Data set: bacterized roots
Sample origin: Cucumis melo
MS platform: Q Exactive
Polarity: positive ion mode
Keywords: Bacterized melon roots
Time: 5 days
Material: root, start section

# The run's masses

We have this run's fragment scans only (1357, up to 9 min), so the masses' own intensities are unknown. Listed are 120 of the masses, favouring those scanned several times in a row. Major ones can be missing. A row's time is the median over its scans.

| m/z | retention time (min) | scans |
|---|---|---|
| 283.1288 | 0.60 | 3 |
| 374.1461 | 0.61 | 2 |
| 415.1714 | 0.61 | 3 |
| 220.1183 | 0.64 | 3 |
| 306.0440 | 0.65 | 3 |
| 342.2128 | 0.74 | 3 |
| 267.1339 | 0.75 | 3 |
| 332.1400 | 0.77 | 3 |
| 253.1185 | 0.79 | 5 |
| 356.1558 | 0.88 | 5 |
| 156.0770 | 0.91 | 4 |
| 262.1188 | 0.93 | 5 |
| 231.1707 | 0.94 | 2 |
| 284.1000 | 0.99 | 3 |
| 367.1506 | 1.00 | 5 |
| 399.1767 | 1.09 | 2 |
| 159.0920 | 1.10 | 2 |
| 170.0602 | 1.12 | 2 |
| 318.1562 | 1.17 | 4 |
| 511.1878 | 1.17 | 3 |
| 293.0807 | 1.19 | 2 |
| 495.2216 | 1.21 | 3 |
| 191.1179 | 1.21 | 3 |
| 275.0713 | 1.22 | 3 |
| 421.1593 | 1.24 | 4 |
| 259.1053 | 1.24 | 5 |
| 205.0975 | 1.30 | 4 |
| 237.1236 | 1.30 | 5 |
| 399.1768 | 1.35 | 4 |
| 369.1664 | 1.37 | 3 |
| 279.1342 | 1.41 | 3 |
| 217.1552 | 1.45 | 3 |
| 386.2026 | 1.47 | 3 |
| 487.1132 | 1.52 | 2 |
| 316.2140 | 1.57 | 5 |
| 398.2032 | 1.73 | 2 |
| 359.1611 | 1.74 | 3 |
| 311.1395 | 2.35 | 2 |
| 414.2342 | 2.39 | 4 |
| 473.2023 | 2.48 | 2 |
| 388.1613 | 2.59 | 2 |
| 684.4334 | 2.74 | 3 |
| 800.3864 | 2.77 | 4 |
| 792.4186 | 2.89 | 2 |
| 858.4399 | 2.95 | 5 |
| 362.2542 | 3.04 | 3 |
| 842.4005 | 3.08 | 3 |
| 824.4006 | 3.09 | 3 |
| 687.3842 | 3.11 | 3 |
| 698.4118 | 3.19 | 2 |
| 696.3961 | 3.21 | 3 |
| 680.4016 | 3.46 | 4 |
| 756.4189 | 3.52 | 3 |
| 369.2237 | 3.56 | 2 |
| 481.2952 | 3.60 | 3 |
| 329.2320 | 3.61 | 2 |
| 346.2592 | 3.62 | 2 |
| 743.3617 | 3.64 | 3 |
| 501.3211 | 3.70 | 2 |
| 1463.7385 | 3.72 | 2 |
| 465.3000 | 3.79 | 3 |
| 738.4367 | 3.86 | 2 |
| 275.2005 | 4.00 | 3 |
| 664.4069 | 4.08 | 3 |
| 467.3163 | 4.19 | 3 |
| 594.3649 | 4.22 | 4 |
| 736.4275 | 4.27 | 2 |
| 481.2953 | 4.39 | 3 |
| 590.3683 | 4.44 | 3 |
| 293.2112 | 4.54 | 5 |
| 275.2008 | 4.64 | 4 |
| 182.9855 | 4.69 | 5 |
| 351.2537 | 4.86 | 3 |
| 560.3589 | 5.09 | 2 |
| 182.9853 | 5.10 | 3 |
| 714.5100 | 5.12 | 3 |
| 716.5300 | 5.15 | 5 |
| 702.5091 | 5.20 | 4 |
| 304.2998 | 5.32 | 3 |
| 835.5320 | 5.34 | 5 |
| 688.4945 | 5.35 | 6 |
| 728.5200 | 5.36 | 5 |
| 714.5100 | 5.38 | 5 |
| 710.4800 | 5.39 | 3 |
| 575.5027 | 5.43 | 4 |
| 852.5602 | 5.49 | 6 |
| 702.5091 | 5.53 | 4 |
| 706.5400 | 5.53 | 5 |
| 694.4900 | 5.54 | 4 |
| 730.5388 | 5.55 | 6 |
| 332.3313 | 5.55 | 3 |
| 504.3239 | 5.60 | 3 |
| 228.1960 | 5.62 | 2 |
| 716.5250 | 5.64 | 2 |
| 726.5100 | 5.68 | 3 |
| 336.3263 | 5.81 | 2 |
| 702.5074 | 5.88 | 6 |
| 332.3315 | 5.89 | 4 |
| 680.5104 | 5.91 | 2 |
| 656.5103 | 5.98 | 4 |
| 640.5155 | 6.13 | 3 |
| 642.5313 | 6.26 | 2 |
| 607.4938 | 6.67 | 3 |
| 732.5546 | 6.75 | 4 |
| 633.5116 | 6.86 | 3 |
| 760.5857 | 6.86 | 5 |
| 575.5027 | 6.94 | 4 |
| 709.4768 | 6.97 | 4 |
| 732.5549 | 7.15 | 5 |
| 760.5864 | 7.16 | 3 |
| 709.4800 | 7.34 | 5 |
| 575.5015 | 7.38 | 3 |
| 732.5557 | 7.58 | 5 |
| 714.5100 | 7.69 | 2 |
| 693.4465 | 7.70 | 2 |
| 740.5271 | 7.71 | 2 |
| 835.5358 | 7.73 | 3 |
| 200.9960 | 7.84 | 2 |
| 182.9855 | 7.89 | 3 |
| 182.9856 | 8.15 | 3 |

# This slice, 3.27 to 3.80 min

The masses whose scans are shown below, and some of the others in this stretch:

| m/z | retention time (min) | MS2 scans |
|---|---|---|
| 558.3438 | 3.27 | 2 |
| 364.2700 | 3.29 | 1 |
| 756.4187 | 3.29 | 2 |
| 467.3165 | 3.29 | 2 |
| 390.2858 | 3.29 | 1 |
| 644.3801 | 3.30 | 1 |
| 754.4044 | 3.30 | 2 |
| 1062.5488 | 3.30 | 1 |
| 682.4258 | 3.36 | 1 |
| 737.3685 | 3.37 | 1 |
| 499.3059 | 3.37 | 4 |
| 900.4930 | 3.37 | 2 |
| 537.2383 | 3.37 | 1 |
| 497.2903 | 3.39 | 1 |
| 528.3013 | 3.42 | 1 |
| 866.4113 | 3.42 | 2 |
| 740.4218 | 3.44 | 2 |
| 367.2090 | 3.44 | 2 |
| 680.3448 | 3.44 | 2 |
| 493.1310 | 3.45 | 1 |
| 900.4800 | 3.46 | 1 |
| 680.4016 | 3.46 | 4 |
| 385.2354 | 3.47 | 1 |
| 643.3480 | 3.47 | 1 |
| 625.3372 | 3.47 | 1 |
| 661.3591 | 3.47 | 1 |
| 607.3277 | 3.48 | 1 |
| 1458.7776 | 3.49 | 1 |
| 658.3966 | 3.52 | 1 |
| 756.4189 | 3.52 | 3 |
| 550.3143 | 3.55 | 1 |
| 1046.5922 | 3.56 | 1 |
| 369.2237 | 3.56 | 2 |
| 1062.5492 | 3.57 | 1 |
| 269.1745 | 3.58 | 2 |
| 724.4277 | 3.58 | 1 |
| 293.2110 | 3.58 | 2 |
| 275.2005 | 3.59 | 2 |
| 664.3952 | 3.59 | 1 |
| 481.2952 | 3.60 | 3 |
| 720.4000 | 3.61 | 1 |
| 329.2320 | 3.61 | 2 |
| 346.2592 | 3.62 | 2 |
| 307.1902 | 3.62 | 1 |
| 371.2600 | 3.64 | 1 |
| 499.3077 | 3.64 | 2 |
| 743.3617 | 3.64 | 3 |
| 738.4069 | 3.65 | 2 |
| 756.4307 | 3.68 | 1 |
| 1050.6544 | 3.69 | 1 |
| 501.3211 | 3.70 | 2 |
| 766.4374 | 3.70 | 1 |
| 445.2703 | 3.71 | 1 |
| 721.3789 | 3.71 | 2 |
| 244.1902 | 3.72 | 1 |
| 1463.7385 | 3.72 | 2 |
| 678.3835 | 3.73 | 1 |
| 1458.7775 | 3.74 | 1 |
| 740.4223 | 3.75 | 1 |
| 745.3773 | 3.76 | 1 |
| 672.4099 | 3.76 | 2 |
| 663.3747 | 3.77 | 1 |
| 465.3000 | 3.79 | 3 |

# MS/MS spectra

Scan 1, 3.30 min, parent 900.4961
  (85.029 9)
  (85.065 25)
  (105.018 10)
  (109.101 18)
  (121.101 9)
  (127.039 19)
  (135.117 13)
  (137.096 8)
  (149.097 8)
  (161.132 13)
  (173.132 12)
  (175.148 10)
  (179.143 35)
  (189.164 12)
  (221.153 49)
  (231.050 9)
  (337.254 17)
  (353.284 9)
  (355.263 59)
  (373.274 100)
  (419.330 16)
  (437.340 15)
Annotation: C45H74NO17+; most likely C45H70O17 as [M+NH4]+. No structure assigned.
Peak assignments:
  437.340 = C30H45O2+
  419.330 = C30H43O+
  373.274 = C24H37O3+
  355.263 = C24H35O2+
  353.284 = C25H37O+
  337.254 = C24H33O+
  231.050 = C9H11O7+
  221.153 = C14H21O2+
  189.164 = C14H21+
  179.143 = C12H19O+
  175.148 = C13H19+
  173.132 = C13H17+
  161.132 = C12H17+
  149.097 = C10H13O+
  137.096 = C9H13O+
  135.117 = C10H15+
  127.039 = C6H7O3+
  109.101 = C8H13+
  105.018 = C3H5O4+
  85.065 = C5H9O+
  85.029 = C4H5O2+

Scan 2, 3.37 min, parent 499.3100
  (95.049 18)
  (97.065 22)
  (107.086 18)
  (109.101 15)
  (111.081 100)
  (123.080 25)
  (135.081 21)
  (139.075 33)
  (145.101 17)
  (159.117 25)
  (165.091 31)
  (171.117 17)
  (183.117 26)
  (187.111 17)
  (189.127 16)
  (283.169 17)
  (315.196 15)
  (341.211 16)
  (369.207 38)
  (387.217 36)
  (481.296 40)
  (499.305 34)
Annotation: By mass alone: 171.117 C13H15+, 159.117 C12H15+, 145.101 C11H13+, 135.081 C9H11O+, 111.081 C7H11O+, 109.101 C8H13+, 107.086 C8H11+, 97.065 C6H9O+, 95.049 C6H7O+.

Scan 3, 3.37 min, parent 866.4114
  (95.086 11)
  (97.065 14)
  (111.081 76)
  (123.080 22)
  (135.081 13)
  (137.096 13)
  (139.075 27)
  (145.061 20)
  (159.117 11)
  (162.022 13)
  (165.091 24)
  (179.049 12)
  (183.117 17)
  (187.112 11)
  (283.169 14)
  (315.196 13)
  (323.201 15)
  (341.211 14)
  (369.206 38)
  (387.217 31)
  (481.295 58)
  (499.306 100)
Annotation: Best ion formula, uncertain: C42H64N3O14S+.
Ranked candidates for C42H63N3O14S [M+H]+:
  0.15 CC(=O)OC(C)(C)C(CC(=O)C(C)(O)C1C(O)CC2(C)C3CC=C4C(CC(O)C(=O)C4(C)C)C3(C)C(=O)CC12C)SCC(NC(=O)CCC(N)C(=O)O)C(=O)NCC(=O)O (in silico)
  0.85 not listed
Peak assignments:
  315.196 = C20H27O3+
  187.112 = C13H15O+
  183.117 = C14H15+
  165.091 = C10H13O2+
  162.022 = C5H8NO3S+
  159.117 = C12H15+
  145.061 = C5H9N2O3+
  139.075 = C8H11O2+
  137.096 = C9H13O+
  135.081 = C9H11O+
  123.080 = C8H11O+
  111.081 = C7H11O+
  97.065 = C6H9O+
  95.086 = C7H11+

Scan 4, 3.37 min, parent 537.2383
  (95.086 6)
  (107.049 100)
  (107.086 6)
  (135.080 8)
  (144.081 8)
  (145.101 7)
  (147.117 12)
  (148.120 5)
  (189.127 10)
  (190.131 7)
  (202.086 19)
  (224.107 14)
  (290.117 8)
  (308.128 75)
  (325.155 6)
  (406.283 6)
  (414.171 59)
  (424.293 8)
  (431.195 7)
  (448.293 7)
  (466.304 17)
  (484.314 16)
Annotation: By mass alone: 147.117 C11H15+, 145.101 C11H13+, 144.081 C10H10N+, 107.086 C8H11+, 107.049 C7H7O+, 95.086 C7H11+.

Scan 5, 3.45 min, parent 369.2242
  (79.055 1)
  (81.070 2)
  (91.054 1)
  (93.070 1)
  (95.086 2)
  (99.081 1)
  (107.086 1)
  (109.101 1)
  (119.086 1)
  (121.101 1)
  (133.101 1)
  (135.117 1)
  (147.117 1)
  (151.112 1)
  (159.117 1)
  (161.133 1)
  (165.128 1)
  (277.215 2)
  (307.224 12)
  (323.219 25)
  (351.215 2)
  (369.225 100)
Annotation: Best ion formula, uncertain: C18H34NaO6+.
Peak assignments:
  369.225 = C18H34NaO6+ (precursor)
  351.215 = C18H32NaO5+ (H2O lost)
  323.219 = C17H32NaO4+ (CH2O2 lost)
  307.224 = C17H32NaO3+ (CH2O3 lost)
  147.117 = C11H15+
  107.086 = C8H11+
  95.086 = C7H11+
  93.070 = C7H9+
  81.070 = C6H9+

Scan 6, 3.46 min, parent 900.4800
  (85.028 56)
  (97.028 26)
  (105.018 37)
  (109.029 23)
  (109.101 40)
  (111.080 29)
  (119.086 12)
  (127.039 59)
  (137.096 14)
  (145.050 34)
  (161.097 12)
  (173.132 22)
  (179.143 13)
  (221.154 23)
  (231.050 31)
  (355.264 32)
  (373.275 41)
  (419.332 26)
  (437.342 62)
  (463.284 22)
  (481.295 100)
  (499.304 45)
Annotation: By mass alone: 173.132 C13H17+, 127.039 C6H7O3+, 119.086 C9H11+, 109.101 C8H13+, 109.029 C6H5O2+, 105.018 C3H5O4+, 97.028 C5H5O2+, 85.028 C4H5O2+.

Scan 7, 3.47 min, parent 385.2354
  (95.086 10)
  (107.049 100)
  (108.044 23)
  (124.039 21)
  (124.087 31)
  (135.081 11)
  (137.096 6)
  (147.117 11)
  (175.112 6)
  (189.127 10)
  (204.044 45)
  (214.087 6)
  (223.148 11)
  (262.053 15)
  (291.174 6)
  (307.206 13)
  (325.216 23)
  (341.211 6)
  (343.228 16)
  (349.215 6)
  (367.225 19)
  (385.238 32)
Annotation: Best ion formula, uncertain: C24H33O4+.
Peak assignments:
  385.238 = C24H33O4+ (precursor)
  367.225 = C24H31O3+ (H2O lost)
  349.215 = C24H29O2+ (2 H2O lost)
  343.228 = C22H31O3+ (C2H2O lost)
  341.211 = C22H29O3+ (C2H4O lost)
  325.216 = C22H29O2+ (C2H4O2 lost)
  307.206 = C22H27O+ (C2H6O3 lost)
  291.174 = C21H23O+
  223.148 = C17H19+
  189.127 = C13H17O+
  175.112 = C12H15O+
  147.117 = C11H15+
  137.096 = C9H13O+
  135.081 = C9H11O+
  107.049 = C7H7O+
  95.086 = C7H11+

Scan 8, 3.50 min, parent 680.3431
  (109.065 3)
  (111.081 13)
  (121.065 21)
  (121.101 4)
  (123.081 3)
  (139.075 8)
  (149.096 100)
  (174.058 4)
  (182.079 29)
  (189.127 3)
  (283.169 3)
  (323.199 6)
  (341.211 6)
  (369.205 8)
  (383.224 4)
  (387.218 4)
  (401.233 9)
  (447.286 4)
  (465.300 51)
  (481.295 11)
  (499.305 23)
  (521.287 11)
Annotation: By mass alone: 149.096 C10H13O+, 111.081 C7H11O+. Ranked ion formulas (unconfirmed): C36H51NNaO10+ 0.10.

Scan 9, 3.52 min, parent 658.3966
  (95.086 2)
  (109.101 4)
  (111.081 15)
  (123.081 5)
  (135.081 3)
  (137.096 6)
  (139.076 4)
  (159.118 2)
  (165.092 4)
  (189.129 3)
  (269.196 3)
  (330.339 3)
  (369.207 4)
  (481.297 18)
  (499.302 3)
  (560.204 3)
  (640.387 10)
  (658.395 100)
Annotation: Mass differences fit H2O to 640.387. By mass alone: 165.092 C10H13O2+, 135.081 C9H11O+, 123.081 C8H11O+, 111.081 C7H11O+, 109.101 C8H13+, 95.086 C7H11+.

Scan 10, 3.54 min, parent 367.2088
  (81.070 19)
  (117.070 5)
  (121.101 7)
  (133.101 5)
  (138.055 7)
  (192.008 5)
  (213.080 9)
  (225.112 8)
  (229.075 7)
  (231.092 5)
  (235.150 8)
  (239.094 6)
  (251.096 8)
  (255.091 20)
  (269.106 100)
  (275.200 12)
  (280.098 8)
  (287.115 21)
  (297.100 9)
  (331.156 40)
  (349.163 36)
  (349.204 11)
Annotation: By mass alone: 138.055 C7H8NO2+, 133.101 C10H13+, 117.070 C9H9+, 81.070 C6H9+.

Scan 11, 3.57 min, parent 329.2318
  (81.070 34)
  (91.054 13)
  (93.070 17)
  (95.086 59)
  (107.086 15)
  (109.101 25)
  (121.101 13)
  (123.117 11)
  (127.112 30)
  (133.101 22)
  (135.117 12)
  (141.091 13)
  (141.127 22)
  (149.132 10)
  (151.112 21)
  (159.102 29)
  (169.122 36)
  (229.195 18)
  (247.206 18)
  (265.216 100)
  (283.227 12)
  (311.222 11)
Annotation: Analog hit: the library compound | O=C(O)CCCCCCCCCCC(=O)CCCCC(=O)O | [M+H]+ | delta +14.0157 | +CH2. (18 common, 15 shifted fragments) Formula C18H32O5, [M+H]+. The link is tentative.
Peak assignments:
  311.222 = C18H31O4+ (H2O lost)
  265.216 = C17H29O2+ (CH2O2 + H2O lost)
  247.206 = C17H27O+
  229.195 = C17H25+
  169.122 = C10H17O2+
  151.112 = C10H15O+
  149.132 = C11H17+
  135.117 = C10H15+
  133.101 = C10H13+
  123.117 = C9H15+
  109.101 = C8H13+
  107.086 = C8H11+
  95.086 = C7H11+
  93.070 = C7H9+
  91.054 = C7H7+
  81.070 = C6H9+

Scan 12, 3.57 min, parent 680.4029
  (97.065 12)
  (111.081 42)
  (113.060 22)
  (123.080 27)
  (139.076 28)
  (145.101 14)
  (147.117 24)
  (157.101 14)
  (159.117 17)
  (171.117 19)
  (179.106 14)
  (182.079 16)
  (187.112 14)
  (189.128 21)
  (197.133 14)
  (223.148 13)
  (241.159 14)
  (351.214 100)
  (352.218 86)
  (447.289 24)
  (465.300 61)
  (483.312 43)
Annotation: C36H58NO11+; most likely C36H54O11 as [M+NH4]+. No structure assigned. Likely class: Steroids and steroid derivatives.
Peak assignments:
  483.312 = C30H43O5+
  352.218 = C27H28+•
  241.159 = C17H21O+
  223.148 = C17H19+
  197.133 = C15H17+
  189.128 = C13H17O+
  187.112 = C13H15O+
  179.106 = C11H15O2+
  171.117 = C13H15+
  159.117 = C12H15+
  157.101 = C12H13+
  147.117 = C11H15+
  145.101 = C11H13+
  139.076 = C8H11O2+
  123.080 = C8H11O+
  113.060 = C6H9O2+
  111.081 = C7H11O+
  97.065 = C6H9O+

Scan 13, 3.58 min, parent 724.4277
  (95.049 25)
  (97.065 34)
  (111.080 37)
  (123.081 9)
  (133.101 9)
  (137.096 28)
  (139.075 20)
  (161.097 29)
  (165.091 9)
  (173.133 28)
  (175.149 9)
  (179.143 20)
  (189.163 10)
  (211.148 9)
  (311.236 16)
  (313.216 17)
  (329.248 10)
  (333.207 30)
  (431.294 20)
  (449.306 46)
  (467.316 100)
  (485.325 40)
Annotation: C38H62NO12+; most likely C38H58O12 as [M+NH4]+. No structure assigned. Likely class: Steroids and steroid derivatives.
Ranked candidates for C38H58O12 [M+NH4]+:
  0.07 CC(=O)OC(C)(C)C=CC(=O)C(C)(O)C1CCC2(C)C3CC=C4C(CC(OC5OC(CO)C(O)C(O)C5O)C(O)C4(C)C)C3(C)C(=O)CC12C
  0.04 CC(=O)OC(C)(C)C=CC(=O)C(C)(O)C1C(O)CC2(C)C3CC=C4C(CC(OC5OC(CO)C(O)C(O)C5O)C(=O)C4(C)C)C3(C)CCC12C (in silico)
  0.03 CC(=O)OC(C)(C)C=CC(=O)C(C)(O)C1C(O)CC2(C)C3CC=C4C(CCC(OC5OC(CO)C(O)C(O)C5O)C4(C)C)C3(C)C(=O)CC12C (in silico)
  0.86 not listed
Peak assignments:
  485.325 = C30H45O5+
  467.316 = C30H43O4+
  333.207 = C20H29O4+
  329.248 = C22H33O2+
  313.216 = C21H29O2+
  311.236 = C22H31O+
  211.148 = C16H19+
  189.163 = C14H21+
  179.143 = C12H19O+
  175.149 = C13H19+
  173.133 = C13H17+
  165.091 = C10H13O2+
  161.097 = C11H13O+
  139.075 = C8H11O2+
  137.096 = C9H13O+
  133.101 = C10H13+
  123.081 = C8H11O+
  111.080 = C7H11O+
  97.065 = C6H9O+
  95.049 = C6H7O+

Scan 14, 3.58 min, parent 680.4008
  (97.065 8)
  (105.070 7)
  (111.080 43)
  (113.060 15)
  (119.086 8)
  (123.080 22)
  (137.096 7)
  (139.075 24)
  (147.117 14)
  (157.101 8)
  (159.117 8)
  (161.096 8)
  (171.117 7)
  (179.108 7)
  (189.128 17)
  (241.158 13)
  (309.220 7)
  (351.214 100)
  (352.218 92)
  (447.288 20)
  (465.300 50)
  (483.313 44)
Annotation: Ion formula C36H58NO11+; adduct and structure open. Likely class: Steroids and steroid derivatives.
Peak assignments:
  352.218 = C27H28+•
  309.220 = C22H29O+
  241.158 = C17H21O+
  189.128 = C13H17O+
  171.117 = C13H15+
  161.096 = C11H13O+
  159.117 = C12H15+
  157.101 = C12H13+
  147.117 = C11H15+
  139.075 = C8H11O2+
  137.096 = C9H13O+
  123.080 = C8H11O+
  119.086 = C9H11+
  113.060 = C6H9O2+
  111.080 = C7H11O+
  105.070 = C8H9+
  97.065 = C6H9O+

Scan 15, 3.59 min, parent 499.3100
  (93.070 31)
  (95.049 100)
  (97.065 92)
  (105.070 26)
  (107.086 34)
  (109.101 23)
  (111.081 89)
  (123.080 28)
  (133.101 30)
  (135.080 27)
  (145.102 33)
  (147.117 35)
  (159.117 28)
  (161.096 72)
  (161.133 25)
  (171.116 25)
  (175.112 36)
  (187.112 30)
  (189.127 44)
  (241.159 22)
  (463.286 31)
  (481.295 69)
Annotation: By mass alone: 171.116 C13H15+, 161.133 C12H17+, 159.117 C12H15+, 147.117 C11H15+, 145.102 C11H13+, 133.101 C10H13+, 111.081 C7H11O+, 109.101 C8H13+, 107.086 C8H11+, 105.070 C8H9+, 97.065 C6H9O+, 95.049 C6H7O+, 93.070 C7H9+. Ranked ion formulas (unconfirmed): C27H47O6S+ 0.43.

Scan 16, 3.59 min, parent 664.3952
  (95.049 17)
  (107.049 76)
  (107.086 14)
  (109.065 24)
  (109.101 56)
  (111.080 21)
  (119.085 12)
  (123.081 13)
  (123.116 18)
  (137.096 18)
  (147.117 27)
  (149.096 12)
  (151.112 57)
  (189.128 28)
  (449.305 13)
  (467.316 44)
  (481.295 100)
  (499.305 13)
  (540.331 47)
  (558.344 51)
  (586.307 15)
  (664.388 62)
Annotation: By mass alone: 151.112 C10H15O+, 147.117 C11H15+, 137.096 C9H13O+, 123.116 C9H15+, 123.081 C8H11O+, 119.085 C9H11+, 109.101 C8H13+, 109.065 C7H9O+, 107.086 C8H11+. Ranked ion formulas (unconfirmed): C36H59NO8P+ 0.09.

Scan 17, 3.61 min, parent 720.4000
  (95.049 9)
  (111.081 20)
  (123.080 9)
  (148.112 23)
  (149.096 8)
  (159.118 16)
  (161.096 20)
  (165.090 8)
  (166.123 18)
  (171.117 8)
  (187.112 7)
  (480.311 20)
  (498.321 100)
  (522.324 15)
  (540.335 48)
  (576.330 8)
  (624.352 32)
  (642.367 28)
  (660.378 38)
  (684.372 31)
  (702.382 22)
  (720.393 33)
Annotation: Mass differences fit C2H4O2 to 660.378, C6H12O6 to 540.335. By mass alone: 171.117 C13H15+, 166.123 C10H16NO+, 159.118 C12H15+, 149.096 C10H13O+, 148.112 C10H14N+, 111.081 C7H11O+. Ranked ion formulas (unconfirmed): C38H58NO12+ 0.09.

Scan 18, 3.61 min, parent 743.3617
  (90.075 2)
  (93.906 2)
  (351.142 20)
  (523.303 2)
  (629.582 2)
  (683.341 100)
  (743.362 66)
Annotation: C38H56NaO13+; most likely C38H56O13 as [M+Na]+. No structure assigned. Likely class: Steroids and steroid derivatives.
Peak assignments:
  743.362 = C38H56NaO13+ (precursor)
  683.341 = C36H52NaO11+ (C2H4O2 lost)
  351.142 = C16H24NaO7+

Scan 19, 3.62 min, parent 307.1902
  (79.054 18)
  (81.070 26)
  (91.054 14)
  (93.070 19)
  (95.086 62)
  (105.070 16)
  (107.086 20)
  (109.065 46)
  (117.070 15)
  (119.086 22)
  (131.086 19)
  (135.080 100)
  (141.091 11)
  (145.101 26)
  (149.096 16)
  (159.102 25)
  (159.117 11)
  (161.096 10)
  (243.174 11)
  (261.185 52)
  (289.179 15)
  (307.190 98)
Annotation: Ion formula C18H27O4+; adduct and structure open.
Peak assignments:
  307.190 = C18H27O4+ (precursor)
  289.179 = C18H25O3+ (H2O lost)
  261.185 = C17H25O2+ (CH2O2 lost)
  243.174 = C17H23O+ (CH2O2 + H2O lost)
  161.096 = C11H13O+
  159.117 = C12H15+
  159.102 = C8H15O3+
  149.096 = C10H13O+
  145.101 = C11H13+
  141.091 = C8H13O2+
  135.080 = C9H11O+
  131.086 = C10H11+
  119.086 = C9H11+
  117.070 = C9H9+
  109.065 = C7H9O+
  107.086 = C8H11+
  105.070 = C8H9+
  95.086 = C7H11+
  93.070 = C7H9+
  91.054 = C7H7+
  81.070 = C6H9+
  79.054 = C6H7+

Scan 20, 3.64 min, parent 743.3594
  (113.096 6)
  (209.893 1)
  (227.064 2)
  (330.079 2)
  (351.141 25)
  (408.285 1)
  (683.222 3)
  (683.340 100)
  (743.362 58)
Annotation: Tentatively Cucurbitacin B 2-O-beta-D-glucoside, CC(=O)OC(C)(C)C=CC(=O)C(C)(O)C1C(O)CC2(C)C3CC=C4C(CC(OC5OC(CO)C(O)C(O)C5O)C(=O)C4(C)C)C3(C)C(=O)CC12C or a related isomer (C38H56O13, [M+Na]+). Likely class: Steroids and steroid derivatives.
Ranked candidates for C38H56O13 [M+Na]+:
  0.12 Cucurbitacin B 2-O-beta-D-glucoside, CC(=O)OC(C)(C)C=CC(=O)C(C)(O)C1C(O)CC2(C)C3CC=C4C(CC(OC5OC(CO)C(O)C(O)C5O)C(=O)C4(C)C)C3(C)C(=O)CC12C
  0.88 not listed
Peak assignments:
  743.362 = C38H56NaO13+ (precursor)
  683.340 = C36H52NaO11+ (C2H4O2 lost)
  351.141 = C16H24NaO7+
  113.096 = C7H13O+

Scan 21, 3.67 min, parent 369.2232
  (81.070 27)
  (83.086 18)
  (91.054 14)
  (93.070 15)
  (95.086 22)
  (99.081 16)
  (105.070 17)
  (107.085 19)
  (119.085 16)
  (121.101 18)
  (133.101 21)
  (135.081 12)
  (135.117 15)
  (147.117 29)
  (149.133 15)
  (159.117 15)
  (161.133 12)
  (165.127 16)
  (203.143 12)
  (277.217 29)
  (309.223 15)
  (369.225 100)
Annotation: By mass alone: 161.133 C12H17+, 159.117 C12H15+, 149.133 C11H17+, 147.117 C11H15+, 135.117 C10H15+, 135.081 C9H11O+, 133.101 C10H13+, 119.085 C9H11+, 107.085 C8H11+, 105.070 C8H9+, 99.081 C6H11O+, 95.086 C7H11+, 93.070 C7H9+, 91.054 C7H7+, 83.086 C6H11+, 81.070 C6H9+. Often a marker: 91.054 (benzyl or tropylium); isomers are possible.

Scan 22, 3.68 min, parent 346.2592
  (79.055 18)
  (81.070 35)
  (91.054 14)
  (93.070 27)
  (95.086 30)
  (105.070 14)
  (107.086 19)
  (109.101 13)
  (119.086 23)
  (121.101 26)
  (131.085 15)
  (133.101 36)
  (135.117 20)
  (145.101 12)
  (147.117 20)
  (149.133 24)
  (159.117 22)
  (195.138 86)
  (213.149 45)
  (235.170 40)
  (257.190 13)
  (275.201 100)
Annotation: Appears at about the same time as scan 11, and together they fit one molecule, C18H32O5, as [M+H]+ there and [M+NH4]+ here. Tentatively the lipid FA 18:2;O3 (C18H32O5, [M+NH4]+).
Peak assignments:
  275.201 = C18H27O2+
  257.190 = C18H25O+
  235.170 = C15H23O2+
  213.149 = C12H21O3+
  159.117 = C12H15+
  149.133 = C11H17+
  147.117 = C11H15+
  145.101 = C11H13+
  135.117 = C10H15+
  133.101 = C10H13+
  131.085 = C10H11+
  119.086 = C9H11+
  109.101 = C8H13+
  107.086 = C8H11+
  105.070 = C8H9+
  95.086 = C7H11+
  93.070 = C7H9+
  91.054 = C7H7+
  81.070 = C6H9+
  79.055 = C6H7+

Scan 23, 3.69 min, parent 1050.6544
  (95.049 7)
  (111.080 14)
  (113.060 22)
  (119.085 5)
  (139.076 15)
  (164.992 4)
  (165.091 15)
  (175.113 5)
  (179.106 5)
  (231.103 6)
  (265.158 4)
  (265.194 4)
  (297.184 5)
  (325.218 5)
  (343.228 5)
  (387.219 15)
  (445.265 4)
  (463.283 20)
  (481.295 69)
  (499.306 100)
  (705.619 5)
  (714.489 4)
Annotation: Tentatively Cucurbitacin D, CC(C)(O)C=CC(=O)C(C)(O)C1C(O)CC2(C)C3CC=C4C(CC(O)C(=O)C4(C)C)C3(C)C(=O)CC12C or a related isomer (C30H44O7, [2M+NH4]+). This ion alone may not settle the call.
Peak assignments:
  705.619 = C48H81O3+
  499.306 = C30H43O6+
  481.295 = C30H41O5+
  463.283 = C30H39O4+
  445.265 = C19H41O11+
  387.219 = C26H29NO2+•
  343.228 = C22H31O3+
  325.218 = C22H29O2+
  297.184 = C20H25O2+
  265.194 = C20H25+
  265.158 = C19H21O+
  179.106 = C11H15O2+
  165.091 = C10H13O2+
  139.076 = C8H11O2+
  119.085 = C9H11+
  113.060 = C6H9O2+
  111.080 = C7H11O+
  95.049 = C6H7O+

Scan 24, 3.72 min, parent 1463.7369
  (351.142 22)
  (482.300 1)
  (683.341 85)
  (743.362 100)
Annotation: Elutes with scan 20, and the two masses fit one molecule, C38H56O13, as [M+Na]+ there and [2M+Na]+ here. So this ion is probably C76H112NaO26+.

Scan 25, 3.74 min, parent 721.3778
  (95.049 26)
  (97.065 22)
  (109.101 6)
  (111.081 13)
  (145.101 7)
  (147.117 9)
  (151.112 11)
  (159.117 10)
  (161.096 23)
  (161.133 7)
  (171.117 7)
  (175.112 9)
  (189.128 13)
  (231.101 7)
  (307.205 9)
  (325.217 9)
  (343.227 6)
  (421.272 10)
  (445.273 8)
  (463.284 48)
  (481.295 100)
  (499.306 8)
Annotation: Comes out with scan 20, and together they fit one molecule, C38H56O13, as [M+Na]+ there and [M+H]+ here. Putatively Cucurbitacin B 2-O-beta-D-glucoside (C38H56O13, [M+H]+): CC(=O)OC(C)(C)C=CC(=O)C(C)(O)C1C(O)CC2(C)C3CC=C4C(CC(OC5OC(CO)C(O)C(O)C5O)C(=O)C4(C)C)C3(C)C(=O)CC12C A positional isomer or stereoisomer could give the same spectrum.
Peak assignments:
  499.306 = C30H43O6+
  481.295 = C30H41O5+
  463.284 = C30H39O4+
  421.272 = C28H37O3+
  343.227 = C22H31O3+
  325.217 = C22H29O2+
  307.205 = C22H27O+
  231.101 = C14H15O3+
  189.128 = C13H17O+
  175.112 = C12H15O+
  171.117 = C13H15+
  161.133 = C12H17+
  161.096 = C11H13O+
  159.117 = C12H15+
  151.112 = C10H15O+
  147.117 = C11H15+
  145.101 = C11H13+
  111.081 = C7H11O+
  109.101 = C8H13+
  97.065 = C6H9O+
  95.049 = C6H7O+

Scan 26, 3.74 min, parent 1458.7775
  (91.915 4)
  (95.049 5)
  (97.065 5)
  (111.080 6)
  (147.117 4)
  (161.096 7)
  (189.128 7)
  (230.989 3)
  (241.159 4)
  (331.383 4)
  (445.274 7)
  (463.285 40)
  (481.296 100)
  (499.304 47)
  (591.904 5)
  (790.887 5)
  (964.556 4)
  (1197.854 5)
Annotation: Appears at about the same time as scan 25, and the two masses fit one molecule, C38H56O13, as [M+H]+ there and [2M+NH4]+ here. Likely Cucurbitacin B 2-O-beta-D-glucoside, CC(=O)OC(C)(C)C=CC(=O)C(C)(O)C1C(O)CC2(C)C3CC=C4C(CC(OC5OC(CO)C(O)C(O)C5O)C(=O)C4(C)C)C3(C)C(=O)CC12C or a close isomer (C38H56O13, [2M+NH4]+). Likely class: Steroids and steroid derivatives. This ion alone may not settle the call.
Peak assignments:
  964.556 = C58H78NO11+
  499.304 = C30H43O6+
  481.296 = C30H41O5+
  463.285 = C30H39O4+
  445.274 = C30H37O3+
  241.159 = C17H21O+
  189.128 = C13H17O+
  161.096 = C11H13O+
  111.080 = C7H11O+
  97.065 = C6H9O+
  95.049 = C6H7O+

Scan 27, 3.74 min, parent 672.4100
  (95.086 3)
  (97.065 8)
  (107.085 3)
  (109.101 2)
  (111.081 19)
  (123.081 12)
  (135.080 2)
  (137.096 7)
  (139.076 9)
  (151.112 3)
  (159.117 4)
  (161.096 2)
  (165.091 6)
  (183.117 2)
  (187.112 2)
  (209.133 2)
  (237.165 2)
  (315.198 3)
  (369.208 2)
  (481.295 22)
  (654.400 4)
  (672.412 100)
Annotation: Mass differences fit H2O to 654.400. Ranked ion formulas (unconfirmed): C38H58NO9+ 0.56. Top candidate: [M+H]+ of C38H57NO9. Under C38H58NO9+: fragments: 654.400 C38H56NO8+, 481.295 C30H41O5+, 369.208 C23H29O4+, 237.165 C18H21+, 209.133 C16H17+, 187.112 C13H15O+, 183.117 C14H15+, 165.091 C10H13O2+, 161.096 C11H13O+, 159.117 C12H15+, 151.112 C10H15O+, 139.076 C8H11O2+, 137.096 C9H13O+, 135.080 C9H11O+, 123.081 C8H11O+, 111.081 C7H11O+, 109.101 C8H13+, 107.085 C8H11+, 97.065 C6H9O+, 95.086 C7H11+.

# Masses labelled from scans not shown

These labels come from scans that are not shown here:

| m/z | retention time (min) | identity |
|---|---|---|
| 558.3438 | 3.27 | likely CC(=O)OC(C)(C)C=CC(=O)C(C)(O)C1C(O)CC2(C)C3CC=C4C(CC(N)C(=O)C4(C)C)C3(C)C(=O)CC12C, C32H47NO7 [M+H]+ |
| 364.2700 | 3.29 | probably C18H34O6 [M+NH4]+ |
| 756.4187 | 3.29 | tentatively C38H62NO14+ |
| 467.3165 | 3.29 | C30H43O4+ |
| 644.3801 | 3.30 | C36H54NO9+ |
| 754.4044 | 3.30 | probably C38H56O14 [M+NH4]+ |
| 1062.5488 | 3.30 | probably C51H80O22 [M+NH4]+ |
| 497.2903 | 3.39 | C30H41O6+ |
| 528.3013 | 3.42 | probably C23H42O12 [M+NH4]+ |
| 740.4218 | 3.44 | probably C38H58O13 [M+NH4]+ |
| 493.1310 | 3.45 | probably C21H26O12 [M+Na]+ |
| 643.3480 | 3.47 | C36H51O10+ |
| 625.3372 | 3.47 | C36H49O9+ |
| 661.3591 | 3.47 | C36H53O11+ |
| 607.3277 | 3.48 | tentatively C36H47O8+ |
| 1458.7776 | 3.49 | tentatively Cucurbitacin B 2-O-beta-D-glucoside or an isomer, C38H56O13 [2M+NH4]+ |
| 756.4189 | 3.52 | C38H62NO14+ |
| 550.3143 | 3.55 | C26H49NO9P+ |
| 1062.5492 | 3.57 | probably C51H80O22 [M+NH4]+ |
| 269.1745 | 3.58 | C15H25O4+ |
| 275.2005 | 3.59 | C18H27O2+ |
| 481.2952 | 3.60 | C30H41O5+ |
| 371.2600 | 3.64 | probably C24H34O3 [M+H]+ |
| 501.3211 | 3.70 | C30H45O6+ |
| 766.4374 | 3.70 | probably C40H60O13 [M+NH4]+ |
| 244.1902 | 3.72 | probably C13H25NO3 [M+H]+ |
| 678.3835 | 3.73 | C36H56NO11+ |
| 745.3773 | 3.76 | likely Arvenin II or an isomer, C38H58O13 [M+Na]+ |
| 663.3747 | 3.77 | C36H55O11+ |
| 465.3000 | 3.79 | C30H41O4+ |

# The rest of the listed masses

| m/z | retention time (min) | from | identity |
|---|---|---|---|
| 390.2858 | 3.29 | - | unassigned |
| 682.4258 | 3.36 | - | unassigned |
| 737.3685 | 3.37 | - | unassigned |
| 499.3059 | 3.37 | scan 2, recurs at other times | unassigned (perhaps background, or a peak's tail) |
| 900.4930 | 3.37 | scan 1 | probably C45H70O17 [M+NH4]+ |
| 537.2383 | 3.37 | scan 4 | unassigned |
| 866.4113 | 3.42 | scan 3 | tentatively C42H64N3O14S+ |
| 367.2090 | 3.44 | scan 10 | unassigned |
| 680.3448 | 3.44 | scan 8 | unassigned |
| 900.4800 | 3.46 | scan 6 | unassigned |
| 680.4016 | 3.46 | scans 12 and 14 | probably C36H54O11 [M+NH4]+ |
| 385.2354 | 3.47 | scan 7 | tentatively C24H33O4+ |
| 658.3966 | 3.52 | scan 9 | unassigned |
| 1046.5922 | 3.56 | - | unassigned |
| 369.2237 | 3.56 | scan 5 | tentatively C18H34NaO6+ |
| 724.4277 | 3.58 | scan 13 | probably C38H58O12 [M+NH4]+ |
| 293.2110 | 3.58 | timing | probably [M+H-2H2O]+ of the molecule that gives 346.2592 (tentatively FA 18:2;O3) |
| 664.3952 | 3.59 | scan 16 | unassigned |
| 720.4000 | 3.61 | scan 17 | unassigned |
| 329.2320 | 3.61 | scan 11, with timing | probably [M+H]+ of the molecule that gives 346.2592 (tentatively FA 18:2;O3) |
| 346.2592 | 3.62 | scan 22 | tentatively FA 18:2;O3, C18H32O5 [M+NH4]+ |
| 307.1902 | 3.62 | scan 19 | C18H27O4+ |
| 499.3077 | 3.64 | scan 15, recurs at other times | unassigned (perhaps background, or a peak's tail) |
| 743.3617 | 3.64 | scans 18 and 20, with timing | probably [M+Na]+ of the molecule that gives 721.3789 (putatively Cucurbitacin B 2-O-beta-D-glucoside or an isomer) |
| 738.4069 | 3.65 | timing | probably [M+NH4]+ of the molecule that gives 721.3789 (putatively Cucurbitacin B 2-O-beta-D-glucoside or an isomer) |
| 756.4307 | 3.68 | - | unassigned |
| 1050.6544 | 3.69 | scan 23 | tentatively Cucurbitacin D or an isomer, C30H44O7 [2M+NH4]+ |
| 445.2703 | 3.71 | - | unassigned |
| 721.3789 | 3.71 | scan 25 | putatively Cucurbitacin B 2-O-beta-D-glucoside or an isomer, C38H56O13 [M+H]+ |
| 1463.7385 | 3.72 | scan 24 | tentatively C76H112NaO26+ (the spectrum may be mixed) |
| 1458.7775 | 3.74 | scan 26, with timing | probably [2M+NH4]+ of the molecule that gives 721.3789 (putatively Cucurbitacin B 2-O-beta-D-glucoside or an isomer) |
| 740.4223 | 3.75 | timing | probably [M+NH4]+ of the molecule that gives 745.3773 (likely Arvenin II or an isomer) |
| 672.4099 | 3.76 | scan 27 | unassigned |

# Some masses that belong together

- At 3.62 min, 3 masses probably come from one molecule, tentatively FA 18:2;O3 (C18H32O5): 346.2592 [M+NH4]+, 329.2320 [M+H]+ and 293.2110 [M+H-2H2O]+.
- At 3.71 min, 4 masses probably come from one molecule, putatively Cucurbitacin B 2-O-beta-D-glucoside or an isomer (C38H56O13): 721.3789 [M+H]+, 743.3617 [M+Na]+, 738.4069 [M+NH4]+ and 1458.7775 [2M+NH4]+.
- At 3.76 min, 2 masses probably come from one molecule, likely Arvenin II or an isomer (C38H58O13): 745.3773 [M+Na]+ and 740.4223 [M+NH4]+.